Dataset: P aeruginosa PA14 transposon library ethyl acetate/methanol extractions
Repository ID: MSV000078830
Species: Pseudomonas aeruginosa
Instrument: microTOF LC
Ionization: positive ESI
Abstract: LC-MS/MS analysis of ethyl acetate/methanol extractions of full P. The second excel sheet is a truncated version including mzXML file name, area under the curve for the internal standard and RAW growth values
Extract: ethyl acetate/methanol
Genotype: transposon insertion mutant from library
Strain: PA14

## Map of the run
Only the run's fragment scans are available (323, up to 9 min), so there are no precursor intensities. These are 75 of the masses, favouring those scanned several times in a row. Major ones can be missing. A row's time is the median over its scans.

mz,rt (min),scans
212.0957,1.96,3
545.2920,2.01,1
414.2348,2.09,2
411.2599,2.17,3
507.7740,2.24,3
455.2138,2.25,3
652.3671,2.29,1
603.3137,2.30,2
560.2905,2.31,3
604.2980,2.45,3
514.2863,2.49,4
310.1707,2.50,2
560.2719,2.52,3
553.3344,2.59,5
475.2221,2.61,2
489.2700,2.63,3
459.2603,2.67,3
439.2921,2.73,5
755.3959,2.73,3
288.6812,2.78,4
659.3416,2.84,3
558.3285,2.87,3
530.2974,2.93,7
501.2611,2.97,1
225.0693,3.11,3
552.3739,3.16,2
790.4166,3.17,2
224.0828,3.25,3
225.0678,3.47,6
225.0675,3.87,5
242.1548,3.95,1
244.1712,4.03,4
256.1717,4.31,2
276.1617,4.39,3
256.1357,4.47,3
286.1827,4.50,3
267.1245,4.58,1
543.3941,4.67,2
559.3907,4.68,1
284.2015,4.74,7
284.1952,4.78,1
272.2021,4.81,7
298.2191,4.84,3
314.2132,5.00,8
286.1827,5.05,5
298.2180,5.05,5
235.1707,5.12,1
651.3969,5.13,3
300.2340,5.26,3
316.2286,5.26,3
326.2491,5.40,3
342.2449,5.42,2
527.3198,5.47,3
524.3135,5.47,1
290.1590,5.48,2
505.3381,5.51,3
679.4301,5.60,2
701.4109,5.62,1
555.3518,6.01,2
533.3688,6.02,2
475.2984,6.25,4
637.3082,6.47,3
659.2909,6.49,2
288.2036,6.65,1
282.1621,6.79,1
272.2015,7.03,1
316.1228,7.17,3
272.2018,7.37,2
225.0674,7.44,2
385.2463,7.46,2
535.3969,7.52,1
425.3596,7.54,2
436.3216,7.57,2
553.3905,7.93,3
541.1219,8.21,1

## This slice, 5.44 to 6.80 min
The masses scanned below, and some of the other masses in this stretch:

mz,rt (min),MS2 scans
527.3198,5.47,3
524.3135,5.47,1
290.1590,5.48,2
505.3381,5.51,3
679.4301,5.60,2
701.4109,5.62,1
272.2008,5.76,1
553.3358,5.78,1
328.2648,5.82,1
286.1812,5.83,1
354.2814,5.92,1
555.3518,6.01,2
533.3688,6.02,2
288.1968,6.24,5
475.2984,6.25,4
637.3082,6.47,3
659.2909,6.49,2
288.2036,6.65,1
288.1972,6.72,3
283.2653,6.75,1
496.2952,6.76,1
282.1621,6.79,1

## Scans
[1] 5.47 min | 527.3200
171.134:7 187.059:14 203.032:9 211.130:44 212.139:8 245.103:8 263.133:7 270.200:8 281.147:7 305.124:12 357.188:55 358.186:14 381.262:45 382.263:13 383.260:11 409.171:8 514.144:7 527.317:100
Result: Neutral losses: C6H10O4 to 381.262. Tentatively Rha-C10-C10, CCCCCCCC(CC(=O)O)OC(=O)CC(CCCCCCC)OC1OC(C)C(O)C(O)C1O or a related isomer (C26H48O9, [M+Na]+). Confidence 0.51.

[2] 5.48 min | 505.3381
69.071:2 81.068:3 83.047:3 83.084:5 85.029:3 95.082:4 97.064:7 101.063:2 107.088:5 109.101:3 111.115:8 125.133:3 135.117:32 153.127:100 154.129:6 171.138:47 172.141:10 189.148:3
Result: Appears at about the same time as scan 1, and the two masses fit one molecule, C26H48O9, as [M+Na]+ there and [M+H]+ here. Likely Rha-C10-C10, CCCCCCCC(CC(=O)O)OC(=O)CC(CCCCCCC)OC1OC(C)C(O)C(O)C1O or a close isomer (C26H48O9, [M+H]+). Confidence 0.78. Class: Fatty Acyls.

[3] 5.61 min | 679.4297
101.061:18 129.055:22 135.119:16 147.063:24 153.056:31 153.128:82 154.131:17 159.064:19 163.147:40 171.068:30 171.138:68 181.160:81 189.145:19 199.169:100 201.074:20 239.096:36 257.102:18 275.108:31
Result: Tentatively CCCCCCCCCC(CC(=O)OC(CCCCCCC)CC(=O)O)OC1OC(C)C(O)C(O)C1OC1OC(C)C(O)C(O)C1O or a related isomer (C34H62O13, [M+H]+). Confidence 0.52. Class: Fatty Acyls.
Ranked candidates for C34H62O13 [M+H]+:
- CCCCCCCCCC(CC(=O)OC(CCCCCCC)CC(=O)O)OC1OC(C)C(O)C(O)C1OC1OC(C)C(O)C(O)C1O, p=0.18
- CCCCCCCCCC(CC(=O)O)OC(=O)CC(CCCCCCC)OC1OC(C)C(O)C(O)C1OC1OC(C)C(O)C(O)C1O, p=0.14
- other, p=0.68

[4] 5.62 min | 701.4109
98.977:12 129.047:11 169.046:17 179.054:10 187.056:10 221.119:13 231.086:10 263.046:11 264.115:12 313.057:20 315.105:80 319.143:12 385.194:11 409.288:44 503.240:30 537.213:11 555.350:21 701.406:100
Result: Elutes with scan 3, and together they fit one molecule, C34H62O13, as [M+H]+ there and [M+Na]+ here. The ion is then C34H62NaO13+.
Ranked candidates for C34H62O13 [M+Na]+:
- CCCCCCCCCC(CC(=O)O)OC(=O)CC(CCCCCCC)OC1OC(C)C(O)C(O)C1OC1OC(C)C(O)C(O)C1O, p=0.28
- other, p=0.72

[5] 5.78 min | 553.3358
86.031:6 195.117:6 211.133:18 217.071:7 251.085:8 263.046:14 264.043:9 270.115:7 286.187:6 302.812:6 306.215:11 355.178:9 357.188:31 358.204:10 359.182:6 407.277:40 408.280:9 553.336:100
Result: Neutral losses: C6H10O4 to 407.277. Likely formula C28H50O9 ([M+Na]+, ion C28H50NaO9+). This scan alone may not settle the call. Confidence 0.91.
Ranked candidates for C28H50O9 [M+Na]+:
- CCCCCCC=CCC(CC(=O)OC(CCCCCCC)CC(=O)O)OC1OC(C)C(O)C(O)C1O, p=0.18
- CCCCCCCC=CC(CC(=O)O)OC(=O)CC(CCCCCCC)OC1OC(C)C(O)C(O)C1O (in silico), p=0.06
- other, p=0.76

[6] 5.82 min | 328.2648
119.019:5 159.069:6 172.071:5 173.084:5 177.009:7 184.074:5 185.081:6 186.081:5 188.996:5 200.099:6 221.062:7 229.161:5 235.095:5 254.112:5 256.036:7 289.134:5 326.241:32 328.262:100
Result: Best ion formula, uncertain: C22H34NO+. This scan alone may not settle the call.

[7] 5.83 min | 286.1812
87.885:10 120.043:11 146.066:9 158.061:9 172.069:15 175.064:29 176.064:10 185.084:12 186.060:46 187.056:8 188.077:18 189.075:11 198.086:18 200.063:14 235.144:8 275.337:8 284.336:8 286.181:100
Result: Best ion formula, uncertain: C18H24NO2+. This scan alone may not settle the call.

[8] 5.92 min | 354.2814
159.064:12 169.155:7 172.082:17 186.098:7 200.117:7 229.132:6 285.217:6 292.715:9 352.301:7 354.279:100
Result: Best ion formula, uncertain: C24H36NO+. This scan alone may not settle the call.

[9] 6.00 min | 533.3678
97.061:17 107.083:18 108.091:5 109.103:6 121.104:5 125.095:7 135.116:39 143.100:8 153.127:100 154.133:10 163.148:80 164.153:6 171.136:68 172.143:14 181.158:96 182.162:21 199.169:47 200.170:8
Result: Tentatively CCCCCCCCCC(CC(=O)OC(CCCCCCC)CC(=O)O)OC1OC(C)C(O)C(O)C1O or a related isomer (C28H52O9, [M+H]+). Confidence 0.52. Class: Fatty Acyls.
Ranked candidates for C28H52O9 [M+H]+:
- CCCCCCCCCC(CC(=O)OC(CCCCCCC)CC(=O)O)OC1OC(C)C(O)C(O)C1O, p=0.26
- CCCCCCCCCC(CC(=O)O)OC(=O)CC(CCCCCCC)OC1OC(C)C(O)C(O)C1O, p=0.18
- other, p=0.56

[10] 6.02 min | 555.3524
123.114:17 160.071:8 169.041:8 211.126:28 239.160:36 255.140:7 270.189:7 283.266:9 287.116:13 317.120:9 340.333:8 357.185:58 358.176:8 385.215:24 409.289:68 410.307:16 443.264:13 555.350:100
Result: Appears at about the same time as scan 9, and the two masses fit one molecule, C28H52O9, as [M+H]+ there and [M+Na]+ here. From this scan alone: Neutral losses: C6H10O4 to 409.289. Tentatively CCCCCCCCCC(CC(=O)O)OC(=O)CC(CCCCCCC)OC1OC(C)C(O)C(O)C1O or a related isomer (C28H52O9, [M+Na]+). This scan alone may not settle the call. Confidence 0.51.
Ranked candidates for C28H52O9 [M+Na]+:
- CCCCCCCCCC(CC(=O)O)OC(=O)CC(CCCCCCC)OC1OC(C)C(O)C(O)C1O, p=0.34
- CCCCCCCCCC(CC(=O)OC(CCCCCCC)CC(=O)O)OC1OC(C)C(O)C(O)C1O, p=0.11
- other, p=0.55

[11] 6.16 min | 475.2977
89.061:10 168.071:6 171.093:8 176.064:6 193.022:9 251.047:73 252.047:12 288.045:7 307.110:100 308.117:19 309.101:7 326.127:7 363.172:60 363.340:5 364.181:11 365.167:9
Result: Likely formula C28H43O4P ([M+H]+, ion C28H44O4P+). Confidence 0.87. Class: Organic phosphoric acids and derivatives.

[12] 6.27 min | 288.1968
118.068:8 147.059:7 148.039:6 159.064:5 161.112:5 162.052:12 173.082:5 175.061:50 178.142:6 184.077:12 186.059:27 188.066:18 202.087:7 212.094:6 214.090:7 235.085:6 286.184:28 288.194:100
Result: Best ion formula, uncertain: C18H26NO2+. Some main peaks are unassigned, so the spectrum may be mixed.

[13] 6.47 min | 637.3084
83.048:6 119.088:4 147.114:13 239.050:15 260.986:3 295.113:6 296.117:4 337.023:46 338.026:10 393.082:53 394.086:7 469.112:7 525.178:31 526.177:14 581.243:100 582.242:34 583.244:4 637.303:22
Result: Neutral losses: C4H8 to 581.243. Best ion formula, uncertain: C33H51O8P2+. Confidence 0.58.
Ranked candidates for C33H50O8P2 [M+H]+:
- CC(C)(C)c1ccc(OP2(=O)OCC3(CO2)COP(=O)(Oc2ccc(C(C)(C)C)cc2C(C)(C)C)OC3)c(C(C)(C)C)c1, p=0.47
- other, p=0.53

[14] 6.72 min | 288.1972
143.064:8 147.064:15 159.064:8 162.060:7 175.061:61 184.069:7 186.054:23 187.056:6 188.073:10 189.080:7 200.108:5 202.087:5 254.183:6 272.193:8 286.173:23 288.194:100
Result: The ion is C18H26NO2+. This scan alone may not settle the call.

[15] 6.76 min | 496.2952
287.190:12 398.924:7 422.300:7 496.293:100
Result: Likely formula C28H44NO3P ([M+Na]+, ion C28H44NNaO3P+). Another ion of the same compound would help confirm this. Confidence 0.70.

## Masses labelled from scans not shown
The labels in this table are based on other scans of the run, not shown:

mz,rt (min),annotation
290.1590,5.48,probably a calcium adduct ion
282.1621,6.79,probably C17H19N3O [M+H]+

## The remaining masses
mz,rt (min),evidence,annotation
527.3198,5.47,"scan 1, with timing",probably [M+Na]+ of the molecule that gives 505.3381 (likely Rha-C10-C10 or an isomer)
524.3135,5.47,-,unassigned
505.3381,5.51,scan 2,"likely Rha-C10-C10 or an isomer, C26H48O9 [M+H]+"
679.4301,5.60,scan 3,"tentatively CCCCCCCCCC(CC(=O)OC(CCCCCCC)CC(=O)O)OC1OC(C)C(O)C(O)C1OC1OC(C)C(O)C(O)C1O or an isomer, C34H62O13 [M+H]+"
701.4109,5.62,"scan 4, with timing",probably [M+Na]+ of the molecule that gives 679.4301 (C34H62O13)
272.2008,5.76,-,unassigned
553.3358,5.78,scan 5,probably C28H50O9 [M+Na]+
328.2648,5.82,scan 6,tentatively C22H34NO+
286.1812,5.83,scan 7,tentatively C18H24NO2+
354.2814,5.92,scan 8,tentatively C24H36NO+
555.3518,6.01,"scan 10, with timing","tentatively CCCCCCCCCC(CC(=O)O)OC(=O)CC(CCCCCCC)OC1OC(C)C(O)C(O)C1O or an isomer, C28H52O9 [M+Na]+, though it may just be [M+Na]+ of the molecule that gives 533.3688 (C28H52O9)"
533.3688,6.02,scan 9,"tentatively CCCCCCCCCC(CC(=O)OC(CCCCCCC)CC(=O)O)OC1OC(C)C(O)C(O)C1O or an isomer, C28H52O9 [M+H]+"
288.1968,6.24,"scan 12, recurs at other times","tentatively C18H26NO2+ (the spectrum may be mixed) (perhaps background, or a peak's tail)"
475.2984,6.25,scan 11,probably C28H43O4P [M+H]+
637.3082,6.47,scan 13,tentatively C33H51O8P2+
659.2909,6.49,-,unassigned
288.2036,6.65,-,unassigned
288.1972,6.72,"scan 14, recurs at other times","probably C18H26NO2+ (perhaps background, or a peak's tail)"
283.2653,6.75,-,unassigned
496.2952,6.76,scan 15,probably C28H44NO3P [M+Na]+

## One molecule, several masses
- At 5.51 min, 2 masses probably come from one molecule, likely Rha-C10-C10 or an isomer (C26H48O9): 505.3381 [M+H]+ and 527.3198 [M+Na]+.
- At 5.60 min, 2 masses probably come from one molecule, tentatively CCCCCCCCCC(CC(=O)OC(CCCCCCC)CC(=O)O)OC1OC(C)C(O)C(O)C1OC1OC(C)C(O)C(O)C1O or an isomer (C34H62O13): 679.4301 [M+H]+ and 701.4109 [M+Na]+.